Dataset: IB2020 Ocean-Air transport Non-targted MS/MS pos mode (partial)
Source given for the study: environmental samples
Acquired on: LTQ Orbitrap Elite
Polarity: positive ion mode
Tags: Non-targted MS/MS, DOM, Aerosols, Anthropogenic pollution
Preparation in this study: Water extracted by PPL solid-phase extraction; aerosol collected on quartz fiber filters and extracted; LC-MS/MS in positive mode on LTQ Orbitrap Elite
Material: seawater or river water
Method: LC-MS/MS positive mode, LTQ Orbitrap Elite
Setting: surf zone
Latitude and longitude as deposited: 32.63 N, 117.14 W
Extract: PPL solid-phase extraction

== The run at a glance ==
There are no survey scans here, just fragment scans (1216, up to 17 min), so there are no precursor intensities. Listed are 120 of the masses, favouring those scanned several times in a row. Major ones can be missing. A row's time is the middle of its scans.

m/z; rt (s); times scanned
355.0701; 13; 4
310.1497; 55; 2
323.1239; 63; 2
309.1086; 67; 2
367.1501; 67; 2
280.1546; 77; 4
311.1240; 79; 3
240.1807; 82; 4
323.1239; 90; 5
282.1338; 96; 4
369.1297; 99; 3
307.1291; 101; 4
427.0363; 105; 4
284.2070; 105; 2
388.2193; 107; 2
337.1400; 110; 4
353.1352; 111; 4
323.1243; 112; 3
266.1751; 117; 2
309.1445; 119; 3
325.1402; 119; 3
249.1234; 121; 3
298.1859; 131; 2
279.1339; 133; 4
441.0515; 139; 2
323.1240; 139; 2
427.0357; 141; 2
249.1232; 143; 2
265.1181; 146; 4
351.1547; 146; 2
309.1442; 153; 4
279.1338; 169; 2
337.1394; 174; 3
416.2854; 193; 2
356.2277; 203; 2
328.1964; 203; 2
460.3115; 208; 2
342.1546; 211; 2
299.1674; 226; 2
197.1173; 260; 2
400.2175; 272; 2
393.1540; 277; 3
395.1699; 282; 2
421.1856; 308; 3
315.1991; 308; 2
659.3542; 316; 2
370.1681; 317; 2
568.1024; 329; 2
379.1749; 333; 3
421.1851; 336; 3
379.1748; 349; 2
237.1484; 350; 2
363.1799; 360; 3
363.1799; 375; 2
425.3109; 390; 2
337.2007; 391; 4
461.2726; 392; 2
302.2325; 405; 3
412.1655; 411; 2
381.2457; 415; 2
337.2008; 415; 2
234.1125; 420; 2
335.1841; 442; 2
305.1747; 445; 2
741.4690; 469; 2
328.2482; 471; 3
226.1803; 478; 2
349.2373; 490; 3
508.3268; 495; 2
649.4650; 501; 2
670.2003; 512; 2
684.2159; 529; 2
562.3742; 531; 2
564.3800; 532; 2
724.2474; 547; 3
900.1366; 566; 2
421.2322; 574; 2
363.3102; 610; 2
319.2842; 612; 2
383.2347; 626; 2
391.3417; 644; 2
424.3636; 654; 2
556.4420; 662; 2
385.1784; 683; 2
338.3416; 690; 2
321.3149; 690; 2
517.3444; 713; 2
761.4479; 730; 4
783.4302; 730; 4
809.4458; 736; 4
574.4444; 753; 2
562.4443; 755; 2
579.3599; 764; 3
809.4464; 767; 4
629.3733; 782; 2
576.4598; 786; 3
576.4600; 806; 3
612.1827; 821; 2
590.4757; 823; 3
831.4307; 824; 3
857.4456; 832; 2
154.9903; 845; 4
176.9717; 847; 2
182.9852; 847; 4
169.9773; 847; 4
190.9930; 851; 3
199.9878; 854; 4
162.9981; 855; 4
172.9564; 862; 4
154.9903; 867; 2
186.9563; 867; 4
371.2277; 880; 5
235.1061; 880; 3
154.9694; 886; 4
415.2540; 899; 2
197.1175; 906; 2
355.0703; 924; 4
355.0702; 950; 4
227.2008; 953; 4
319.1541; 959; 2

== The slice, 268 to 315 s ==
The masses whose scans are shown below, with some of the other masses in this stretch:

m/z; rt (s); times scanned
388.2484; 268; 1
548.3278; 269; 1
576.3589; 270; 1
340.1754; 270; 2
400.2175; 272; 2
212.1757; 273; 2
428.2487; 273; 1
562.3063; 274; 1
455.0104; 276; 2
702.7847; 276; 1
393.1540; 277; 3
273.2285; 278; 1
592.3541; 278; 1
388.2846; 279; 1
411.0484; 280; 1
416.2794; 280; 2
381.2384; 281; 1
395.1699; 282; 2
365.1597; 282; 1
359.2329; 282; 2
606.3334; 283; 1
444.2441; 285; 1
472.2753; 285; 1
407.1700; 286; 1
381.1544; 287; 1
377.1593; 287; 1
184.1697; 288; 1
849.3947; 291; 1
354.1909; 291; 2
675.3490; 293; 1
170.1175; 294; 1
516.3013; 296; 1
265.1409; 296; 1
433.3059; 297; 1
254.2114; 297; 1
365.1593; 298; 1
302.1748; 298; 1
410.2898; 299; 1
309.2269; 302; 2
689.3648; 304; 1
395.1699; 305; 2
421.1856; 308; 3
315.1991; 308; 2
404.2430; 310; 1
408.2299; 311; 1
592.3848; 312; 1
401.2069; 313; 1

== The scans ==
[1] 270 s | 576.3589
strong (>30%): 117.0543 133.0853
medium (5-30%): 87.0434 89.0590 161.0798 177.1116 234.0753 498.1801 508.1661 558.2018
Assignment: Best ion formula, uncertain: C25H54NO13+.
Peak formulas, by exact mass:
87.0434 C4H7O2+
89.0590 C4H9O2+
117.0543 C5H9O3+
133.0853 C6H13O3+
161.0798 C7H13O4+
177.1116 C8H17O4+
234.0753 C12H12NO4+

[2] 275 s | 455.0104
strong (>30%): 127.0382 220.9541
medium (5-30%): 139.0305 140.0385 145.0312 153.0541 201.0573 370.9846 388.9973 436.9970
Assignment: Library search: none. Formula: undetermined. Fragments with one fitting formula: 153.0541 C8H9O3+, 127.0382 C6H7O3+.

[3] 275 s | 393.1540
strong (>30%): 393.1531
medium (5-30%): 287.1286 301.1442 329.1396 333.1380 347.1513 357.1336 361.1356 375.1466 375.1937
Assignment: The ion is C20H25O8+. A better scan would help confirm this.

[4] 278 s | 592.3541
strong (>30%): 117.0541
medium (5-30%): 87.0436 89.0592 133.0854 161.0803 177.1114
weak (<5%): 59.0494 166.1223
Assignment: Likely COC(=O)COCCOCCOCCOCCOCCOCCOCCOCCOCCOCCOCCO (C25H50O14, [M+NH4]+). Class: Carboxylic acids and derivatives.
Possible structures for C25H50O14 [M+NH4]+ (probability):
0.74 COC(=O)COCCOCCOCCOCCOCCOCCOCCOCCOCCOCCOCCO
0.26 something else
Peak formulas, by exact mass:
59.0494 C3H7O+
87.0436 C4H7O2+
89.0592 C4H9O2+ from *CCOCCO
117.0541 C5H9O3+
133.0854 C6H13O3+ from *CCOCCOCCO
161.0803 C7H13O4+
177.1114 C8H17O4+ from *CCOCCOCCOCCO

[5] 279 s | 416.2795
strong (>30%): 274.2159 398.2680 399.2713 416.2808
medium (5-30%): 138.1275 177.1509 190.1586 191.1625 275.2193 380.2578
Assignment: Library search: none. Formula: undetermined. Precursor loses H2O to 398.2680, 2 H2O to 380.2578. Fragments with one fitting formula: 138.1275 C9H16N+.

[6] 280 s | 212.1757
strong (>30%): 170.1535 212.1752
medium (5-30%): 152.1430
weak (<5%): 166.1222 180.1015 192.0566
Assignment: Best ion formula, uncertain: C11H22N3O+.
Peak formulas, by exact mass:
152.1430 C10H18N+
166.1222 C10H16NO+
170.1535 C10H20NO+
212.1752 C11H22N3O+ (precursor)

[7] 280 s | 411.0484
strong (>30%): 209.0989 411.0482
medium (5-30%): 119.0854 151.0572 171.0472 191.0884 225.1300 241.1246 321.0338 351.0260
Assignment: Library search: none. Candidate ion formulas, none certain: C16H20BrN4O2S+, score 0.29. Precursor loses C2H4O2 to 351.0260. Fragments with one fitting formula: 119.0854 C9H11+.

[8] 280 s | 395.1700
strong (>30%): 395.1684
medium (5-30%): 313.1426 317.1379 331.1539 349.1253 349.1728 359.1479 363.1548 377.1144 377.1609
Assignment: Ion C20H27O8+, likely [M+H]+ of C20H26O8; structure open.

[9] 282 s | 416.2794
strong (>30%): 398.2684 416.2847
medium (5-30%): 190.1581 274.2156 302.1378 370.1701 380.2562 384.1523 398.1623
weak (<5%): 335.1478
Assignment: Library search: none. Candidate ion formulas, none certain: C25H38NO4+, score 0.95. Top candidate: [M+H]+ of C25H37NO4. If C25H38NO4+: assigned product ions: 398.2684 C25H36NO3+, 380.2562 C25H34NO2+, 302.1378 C17H20NO4+, 274.2156 C18H28NO+, 190.1581 C13H20N+. Precursor loses H2O to 398.2684, 2 H2O to 380.2562.

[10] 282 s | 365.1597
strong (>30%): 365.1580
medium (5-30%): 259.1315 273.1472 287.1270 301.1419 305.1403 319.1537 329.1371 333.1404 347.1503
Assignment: Ion C19H25O7+, likely [M+H]+ of C19H24O7; structure open.
Peak formulas, by exact mass:
259.1315 C16H19O3+
273.1472 C17H21O3+
287.1270 C17H19O4+
301.1419 C18H21O4+
319.1537 C18H23O5+
329.1371 C19H21O5+
365.1580 C19H25O7+ (precursor)

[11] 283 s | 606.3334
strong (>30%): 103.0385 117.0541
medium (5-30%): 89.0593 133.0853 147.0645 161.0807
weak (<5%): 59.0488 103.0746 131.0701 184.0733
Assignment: Likely COC(=O)COCCOCCOCCOCCOCCOCCOCCOCCOCCOCCOCC(=O)O (C25H48O15, [M+NH4]+). Class: Carboxylic acids and derivatives.
Possible structures for C25H48O15 [M+NH4]+ (probability):
0.71 COC(=O)COCCOCCOCCOCCOCCOCCOCCOCCOCCOCCOCC(=O)O
0.29 something else
Peak formulas, by exact mass:
59.0488 C3H7O+
89.0593 C4H9O2+
103.0385 C4H7O3+
103.0746 C5H11O2+
117.0541 C5H9O3+ from *CCOCC(=O)OC
133.0853 C6H13O3+
147.0645 C6H11O4+
161.0807 C7H13O4+ from *CCOCCOCC(=O)OC

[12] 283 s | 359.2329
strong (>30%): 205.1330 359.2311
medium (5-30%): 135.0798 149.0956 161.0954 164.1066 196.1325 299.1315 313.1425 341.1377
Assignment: The ion is C21H31N2O3+. A better scan would help confirm this.
Peak formulas, by exact mass:
135.0798 C9H11O+
149.0956 C10H13O+
161.0954 C11H13O+
164.1066 C10H14NO+
196.1325 C11H18NO2+
205.1330 C12H17N2O+
359.2311 C21H31N2O3+ (precursor)

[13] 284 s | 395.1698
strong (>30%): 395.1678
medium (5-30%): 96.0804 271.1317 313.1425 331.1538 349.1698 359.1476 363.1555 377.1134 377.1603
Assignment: Ion C20H27O8+, likely [M+H]+ of C20H26O8; structure open.

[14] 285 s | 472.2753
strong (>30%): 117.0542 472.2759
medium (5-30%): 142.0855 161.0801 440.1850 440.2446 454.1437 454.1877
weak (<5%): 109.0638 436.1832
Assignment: Best ion formula, uncertain: C20H42NO11+.
Possible structures for C20H38O11 [M+NH4]+ (probability):
0.17 CCOC(=O)CCOCCOCCOCCOCCOCCOCCOCC(=O)OC
0.03 CCOC(=O)CCOCCOCCOCCOCCOCCOCCOCCC(=O)O
0.80 something else
Peak formulas, by exact mass:
109.0638 C7H9O+
117.0542 C5H9O3+
161.0801 C7H13O4+
472.2759 C20H42NO11+ (precursor)

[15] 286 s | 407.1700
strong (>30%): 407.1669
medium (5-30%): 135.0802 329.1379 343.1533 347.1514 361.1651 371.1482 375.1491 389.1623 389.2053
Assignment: Ion C21H27O8+, likely [M+H]+ of C21H26O8; structure open.
Peak formulas, by exact mass:
135.0802 C9H11O+
329.1379 C19H21O5+
343.1533 C20H23O5+
371.1482 C21H23O6+
407.1669 C21H27O8+ (precursor)

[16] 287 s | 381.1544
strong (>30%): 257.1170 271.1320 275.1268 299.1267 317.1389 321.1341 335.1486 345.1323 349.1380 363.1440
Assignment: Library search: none. Formula: undetermined. Precursor loses 2 H2O to 345.1323, CH2O2 to 335.1486.

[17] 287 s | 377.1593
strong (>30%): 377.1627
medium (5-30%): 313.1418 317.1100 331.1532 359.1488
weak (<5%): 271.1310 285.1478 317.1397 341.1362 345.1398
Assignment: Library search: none. Formula: undetermined. Precursor loses 2 H2O to 341.1362, CH2O2 to 331.1532, CH2O2 + H2O to 313.1418.

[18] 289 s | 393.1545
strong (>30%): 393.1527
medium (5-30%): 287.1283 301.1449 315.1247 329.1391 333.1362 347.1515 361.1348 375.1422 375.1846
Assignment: Best ion formula, uncertain: C20H25O8+. A better scan would help confirm this.

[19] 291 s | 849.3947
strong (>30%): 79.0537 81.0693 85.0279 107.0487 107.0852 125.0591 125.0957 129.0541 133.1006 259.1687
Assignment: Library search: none. Formula: undetermined. Fragments with one fitting formula: 133.1006 C10H13+, 129.0541 C6H9O3+, 125.0957 C8H13O+, 125.0591 C7H9O2+, 107.0852 C8H11+, 107.0487 C7H7O+, 85.0279 C4H5O2+, 81.0693 C6H9+, 79.0537 C6H7+.

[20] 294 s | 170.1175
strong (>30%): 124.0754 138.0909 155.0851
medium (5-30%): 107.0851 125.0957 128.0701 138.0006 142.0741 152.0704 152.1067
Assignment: The ion is C9H16NO2+.

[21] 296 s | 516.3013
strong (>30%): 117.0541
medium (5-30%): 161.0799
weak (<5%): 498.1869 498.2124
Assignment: Ion C22H46NO12+, likely [M+NH4]+ of C22H42O12; structure open. A better scan would help confirm this.
Peak formulas, by exact mass:
117.0541 C5H9O3+
161.0799 C7H13O4+

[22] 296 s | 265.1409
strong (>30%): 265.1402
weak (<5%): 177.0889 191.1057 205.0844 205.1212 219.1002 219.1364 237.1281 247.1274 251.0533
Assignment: Best ion formula, uncertain: C13H22NaO4+. A better scan would help confirm this.

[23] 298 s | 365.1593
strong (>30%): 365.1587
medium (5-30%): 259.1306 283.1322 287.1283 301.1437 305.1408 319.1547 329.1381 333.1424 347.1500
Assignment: Ion C19H25O7+, likely [M+H]+ of C19H24O7; structure open.

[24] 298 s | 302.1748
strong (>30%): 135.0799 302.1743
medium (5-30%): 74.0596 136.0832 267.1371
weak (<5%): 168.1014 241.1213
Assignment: [M+H]+ of C18H23NO3; best candidate, uncertain: 4-[2-[4-(3-amino-2-hydroxypropoxy)phenyl]propan-2-yl]phenol, CC(C)(c1ccc(O)cc1)c1ccc(OCC(O)CN)cc1. Class: Benzene and substituted derivatives.
Possible structures (probability):
0.60 4-[2-[4-(3-amino-2-hydroxypropoxy)phenyl]propan-2-yl]phenol, CC(C)(c1ccc(O)cc1)c1ccc(OCC(O)CN)cc1 as [M+H]+
0.03 4-[2-[4-(oxiran-2-ylmethoxy)phenyl]propan-2-yl]phenol, CC(C)(c1ccc(O)cc1)c1ccc(OCC2CO2)cc1 as [M+NH4]+
0.37 something else
Peak formulas, by exact mass:
74.0596 C3H8NO+
135.0799 C9H11O+
267.1371 C18H19O2+
302.1743 C18H24NO3+ (precursor)

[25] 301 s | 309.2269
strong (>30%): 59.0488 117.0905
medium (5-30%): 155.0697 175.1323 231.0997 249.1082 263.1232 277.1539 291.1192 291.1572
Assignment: Likely PPG (5), CC(O)COC(C)COC(C)COC(C)COC(C)CO or a close isomer (C15H32O6, [M+H]+). Class: Organooxygen compounds.
Possible structures for C15H32O6 [M+H]+ (probability):
0.43 PPG (5), CC(O)COC(C)COC(C)COC(C)COC(C)CO
0.10 CC(O)COC(C)COCC(C)OCC(C)OCC(C)O
0.47 something else
Peak formulas, by exact mass:
59.0488 C3H7O+
117.0905 C6H13O2+
155.0697 C8H11O3+
175.1323 C9H19O3+

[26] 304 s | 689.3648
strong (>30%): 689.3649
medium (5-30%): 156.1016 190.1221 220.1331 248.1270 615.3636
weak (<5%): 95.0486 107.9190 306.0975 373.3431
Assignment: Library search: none. Formula: undetermined. Precursor loses C2H2O3 to 615.3636. Fragments with one fitting formula: 156.1016 C8H14NO2+, 95.0486 C6H7O+.

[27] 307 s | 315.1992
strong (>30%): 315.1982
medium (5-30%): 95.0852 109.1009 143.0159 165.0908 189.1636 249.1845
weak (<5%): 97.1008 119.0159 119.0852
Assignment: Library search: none. Candidate ion formulas, none certain: C17H31O3S+, score 0.88. If C17H31O3S+: assigned ions: 249.1845 C16H25O2+, 189.1636 C14H21+, 165.0908 C10H13O2+, 143.0159 C6H7O2S+, 119.0852 C9H11+, 119.0159 C4H7O2S+, 109.1009 C8H13+, 97.1008 C7H13+, 95.0852 C7H11+.

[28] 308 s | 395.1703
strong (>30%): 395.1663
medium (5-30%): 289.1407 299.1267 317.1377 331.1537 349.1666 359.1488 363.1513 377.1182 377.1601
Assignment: Ion C20H27O8+, likely [M+H]+ of C20H26O8; structure open.

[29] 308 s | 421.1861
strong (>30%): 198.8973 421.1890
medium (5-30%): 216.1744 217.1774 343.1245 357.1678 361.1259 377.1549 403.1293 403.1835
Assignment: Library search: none. Formula: undetermined. Precursor loses CH2O2 + H2O to 357.1678.

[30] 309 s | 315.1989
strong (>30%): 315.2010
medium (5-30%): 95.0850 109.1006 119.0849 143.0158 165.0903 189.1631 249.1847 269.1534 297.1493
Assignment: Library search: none. Candidate ion formulas, none certain: C17H31O3S+, score 0.88. If C17H31O3S+: assigned product ions: 249.1847 C16H25O2+, 189.1631 C14H21+, 165.0903 C10H13O2+, 143.0158 C6H7O2S+, 119.0849 C9H11+, 109.1006 C8H13+, 95.0850 C7H11+.

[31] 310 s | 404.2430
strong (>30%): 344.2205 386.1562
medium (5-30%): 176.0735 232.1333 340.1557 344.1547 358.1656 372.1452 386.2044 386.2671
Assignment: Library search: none. Formula: undetermined. Precursor loses C2H4O2 to 344.2205.

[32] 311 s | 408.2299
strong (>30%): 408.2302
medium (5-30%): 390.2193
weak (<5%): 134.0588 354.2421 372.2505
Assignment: Best ion formula, uncertain: C23H35ClNO3+.

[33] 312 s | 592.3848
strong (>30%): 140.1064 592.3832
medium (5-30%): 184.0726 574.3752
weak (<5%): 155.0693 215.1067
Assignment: Best ion formula, uncertain: C33H54NO8+. A better scan would help confirm this.
Peak formulas, by exact mass:
140.1064 C8H14NO+
592.3832 C33H54NO8+ (precursor)

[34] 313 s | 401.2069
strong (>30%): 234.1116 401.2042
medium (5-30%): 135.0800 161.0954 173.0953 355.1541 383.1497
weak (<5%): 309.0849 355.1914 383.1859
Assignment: Ion C22H29N2O5+, likely [M+H]+ of C22H28N2O5; structure open. A better scan would help confirm this.
Possible structures for C22H28N2O5 [M+H]+ (probability):
0.16 CC(Cc1ccc(OCC2CNC(=O)O2)cc1)NCC(O)COc1ccccc1 (in silico)
0.84 something else
Peak formulas, by exact mass:
135.0800 C9H11O+
161.0954 C11H13O+
173.0953 C12H13O+
234.1116 C13H16NO3+
401.2042 C22H29N2O5+ (precursor)

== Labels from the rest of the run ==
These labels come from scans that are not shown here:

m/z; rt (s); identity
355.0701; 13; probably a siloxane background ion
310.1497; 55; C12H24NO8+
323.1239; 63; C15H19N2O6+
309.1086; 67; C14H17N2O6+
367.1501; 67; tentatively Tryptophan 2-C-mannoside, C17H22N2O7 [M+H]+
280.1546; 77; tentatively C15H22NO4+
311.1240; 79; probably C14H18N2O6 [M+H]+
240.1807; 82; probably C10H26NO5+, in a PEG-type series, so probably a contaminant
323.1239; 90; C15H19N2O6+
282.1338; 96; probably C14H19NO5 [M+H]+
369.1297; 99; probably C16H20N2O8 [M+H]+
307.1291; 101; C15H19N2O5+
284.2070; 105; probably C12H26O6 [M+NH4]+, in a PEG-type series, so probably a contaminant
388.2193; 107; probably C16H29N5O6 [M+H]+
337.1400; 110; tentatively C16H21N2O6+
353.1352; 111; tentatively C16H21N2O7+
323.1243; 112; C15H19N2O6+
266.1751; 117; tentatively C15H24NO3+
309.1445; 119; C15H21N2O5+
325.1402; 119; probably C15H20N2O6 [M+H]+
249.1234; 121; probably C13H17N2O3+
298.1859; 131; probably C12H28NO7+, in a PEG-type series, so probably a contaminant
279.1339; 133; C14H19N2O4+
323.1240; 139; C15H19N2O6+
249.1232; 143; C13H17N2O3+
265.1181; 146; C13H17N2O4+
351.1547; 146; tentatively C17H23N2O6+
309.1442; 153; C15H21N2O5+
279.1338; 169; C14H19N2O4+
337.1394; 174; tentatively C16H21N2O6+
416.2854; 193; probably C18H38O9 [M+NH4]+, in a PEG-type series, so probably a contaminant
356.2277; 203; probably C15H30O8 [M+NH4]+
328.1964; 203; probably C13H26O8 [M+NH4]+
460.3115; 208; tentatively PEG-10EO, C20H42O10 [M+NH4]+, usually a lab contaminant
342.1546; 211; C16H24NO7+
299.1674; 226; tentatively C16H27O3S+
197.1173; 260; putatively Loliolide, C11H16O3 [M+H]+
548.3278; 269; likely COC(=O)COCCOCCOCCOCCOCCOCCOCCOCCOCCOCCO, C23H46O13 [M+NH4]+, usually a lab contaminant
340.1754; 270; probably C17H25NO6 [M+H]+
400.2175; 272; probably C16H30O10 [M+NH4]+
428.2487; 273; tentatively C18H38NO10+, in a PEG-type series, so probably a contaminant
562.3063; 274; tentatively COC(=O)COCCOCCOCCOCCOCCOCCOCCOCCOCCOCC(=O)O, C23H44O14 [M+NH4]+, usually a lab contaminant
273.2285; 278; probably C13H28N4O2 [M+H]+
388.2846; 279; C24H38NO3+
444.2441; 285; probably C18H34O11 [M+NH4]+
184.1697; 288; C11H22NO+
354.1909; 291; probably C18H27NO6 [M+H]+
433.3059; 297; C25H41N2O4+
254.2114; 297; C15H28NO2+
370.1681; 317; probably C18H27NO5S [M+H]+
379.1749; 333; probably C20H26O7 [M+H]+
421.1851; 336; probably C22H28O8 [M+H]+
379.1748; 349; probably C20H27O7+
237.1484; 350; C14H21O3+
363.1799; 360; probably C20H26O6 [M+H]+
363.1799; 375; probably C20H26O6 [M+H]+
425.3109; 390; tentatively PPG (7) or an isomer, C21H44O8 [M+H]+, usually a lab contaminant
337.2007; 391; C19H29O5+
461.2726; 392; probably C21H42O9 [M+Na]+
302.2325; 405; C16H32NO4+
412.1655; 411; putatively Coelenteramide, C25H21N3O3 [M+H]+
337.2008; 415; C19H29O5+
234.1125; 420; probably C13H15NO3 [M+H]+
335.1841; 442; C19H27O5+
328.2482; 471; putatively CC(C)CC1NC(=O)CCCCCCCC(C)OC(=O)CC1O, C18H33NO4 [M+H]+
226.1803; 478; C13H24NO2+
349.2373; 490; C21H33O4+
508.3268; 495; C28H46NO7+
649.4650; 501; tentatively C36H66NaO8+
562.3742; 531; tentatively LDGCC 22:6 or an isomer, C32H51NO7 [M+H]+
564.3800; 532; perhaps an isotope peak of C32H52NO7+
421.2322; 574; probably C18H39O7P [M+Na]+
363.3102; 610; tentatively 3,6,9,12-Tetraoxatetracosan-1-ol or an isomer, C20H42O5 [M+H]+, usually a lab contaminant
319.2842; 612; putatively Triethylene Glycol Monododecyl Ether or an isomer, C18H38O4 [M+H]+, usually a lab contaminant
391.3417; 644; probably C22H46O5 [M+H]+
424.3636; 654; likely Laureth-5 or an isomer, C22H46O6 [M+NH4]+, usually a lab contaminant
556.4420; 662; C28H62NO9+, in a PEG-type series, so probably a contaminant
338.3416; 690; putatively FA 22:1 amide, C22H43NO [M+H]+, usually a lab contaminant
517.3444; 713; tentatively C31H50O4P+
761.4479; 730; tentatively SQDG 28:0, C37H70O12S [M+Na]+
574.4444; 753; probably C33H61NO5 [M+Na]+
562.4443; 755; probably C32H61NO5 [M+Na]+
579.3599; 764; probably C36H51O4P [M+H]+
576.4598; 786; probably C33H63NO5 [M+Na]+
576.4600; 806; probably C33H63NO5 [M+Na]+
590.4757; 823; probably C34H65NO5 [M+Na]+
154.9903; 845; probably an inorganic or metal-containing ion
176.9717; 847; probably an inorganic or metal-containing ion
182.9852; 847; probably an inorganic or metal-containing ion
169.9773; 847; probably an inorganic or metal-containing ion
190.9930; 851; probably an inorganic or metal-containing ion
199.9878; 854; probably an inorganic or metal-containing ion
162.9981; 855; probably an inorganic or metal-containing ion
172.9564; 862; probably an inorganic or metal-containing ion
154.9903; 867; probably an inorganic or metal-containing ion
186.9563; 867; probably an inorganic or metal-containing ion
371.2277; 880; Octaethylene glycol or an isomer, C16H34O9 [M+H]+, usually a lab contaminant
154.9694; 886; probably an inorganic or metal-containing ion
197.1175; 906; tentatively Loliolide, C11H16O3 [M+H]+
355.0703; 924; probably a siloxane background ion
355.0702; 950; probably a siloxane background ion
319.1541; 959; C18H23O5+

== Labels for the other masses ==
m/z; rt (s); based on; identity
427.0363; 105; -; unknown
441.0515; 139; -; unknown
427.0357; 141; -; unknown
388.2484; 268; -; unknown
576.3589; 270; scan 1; tentatively C25H54NO13+
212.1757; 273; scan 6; tentatively C11H22N3O+
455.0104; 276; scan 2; unknown
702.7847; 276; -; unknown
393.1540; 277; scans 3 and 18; probably C20H25O8+
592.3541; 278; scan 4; likely COC(=O)COCCOCCOCCOCCOCCOCCOCCOCCOCCOCCOCCO, C25H50O14 [M+NH4]+, usually a lab contaminant
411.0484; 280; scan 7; unknown
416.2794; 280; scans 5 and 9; unknown
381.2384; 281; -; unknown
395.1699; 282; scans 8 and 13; probably C20H26O8 [M+H]+
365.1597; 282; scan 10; probably C19H24O7 [M+H]+
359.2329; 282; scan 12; probably C21H31N2O3+
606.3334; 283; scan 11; likely COC(=O)COCCOCCOCCOCCOCCOCCOCCOCCOCCOCCOCC(=O)O, C25H48O15 [M+NH4]+, usually a lab contaminant
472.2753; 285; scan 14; tentatively C20H42NO11+, in a PEG-type series, so probably a contaminant
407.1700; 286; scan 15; probably C21H26O8 [M+H]+
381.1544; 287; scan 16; unknown
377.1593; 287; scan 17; unknown
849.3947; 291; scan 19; unknown
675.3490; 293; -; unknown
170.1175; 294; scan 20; probably C9H16NO2+
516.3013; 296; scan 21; probably C22H42O12 [M+NH4]+, in a PEG-type series, so probably a contaminant
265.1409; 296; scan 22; tentatively C13H22NaO4+
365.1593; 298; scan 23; probably C19H24O7 [M+H]+
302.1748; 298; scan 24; tentatively 4-[2-[4-(3-amino-2-hydroxypropoxy)phenyl]propan-2-yl]phenol, C18H23NO3 [M+H]+, usually a lab contaminant
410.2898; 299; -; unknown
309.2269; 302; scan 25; likely PPG (5) or an isomer, C15H32O6 [M+H]+, usually a lab contaminant
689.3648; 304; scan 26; unknown
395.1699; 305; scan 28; probably C20H26O8 [M+H]+
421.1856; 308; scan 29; unknown
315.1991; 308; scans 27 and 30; unknown
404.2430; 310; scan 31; unknown
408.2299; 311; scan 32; tentatively C23H35ClNO3+
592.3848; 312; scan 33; tentatively C33H54NO8+
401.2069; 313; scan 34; probably C22H28N2O5 [M+H]+
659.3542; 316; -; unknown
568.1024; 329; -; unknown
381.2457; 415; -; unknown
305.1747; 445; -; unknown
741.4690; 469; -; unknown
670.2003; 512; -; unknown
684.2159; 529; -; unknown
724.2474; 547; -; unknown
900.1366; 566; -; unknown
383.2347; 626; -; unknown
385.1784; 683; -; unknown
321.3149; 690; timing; probably [M+H-NH3]+ of the molecule that gives 338.3416 (putatively FA 22:1 amide), usually a lab contaminant
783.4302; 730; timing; probably [M+2Na-H]+ of the molecule that gives 761.4479 (tentatively SQDG 28:0)
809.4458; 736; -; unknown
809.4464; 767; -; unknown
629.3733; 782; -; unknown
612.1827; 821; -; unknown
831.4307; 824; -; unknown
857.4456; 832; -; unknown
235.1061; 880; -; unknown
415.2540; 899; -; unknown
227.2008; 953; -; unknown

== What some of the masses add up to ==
- At 690 s, 2 masses probably come from one molecule, putatively FA 22:1 amide (C22H43NO), usually a lab contaminant: 338.3416 [M+H]+ and 321.3149 [M+H-NH3]+.
- At 730 s, 2 masses probably come from one molecule, tentatively SQDG 28:0 (C37H70O12S): 761.4479 [M+Na]+ and 783.4302 [M+2Na-H]+.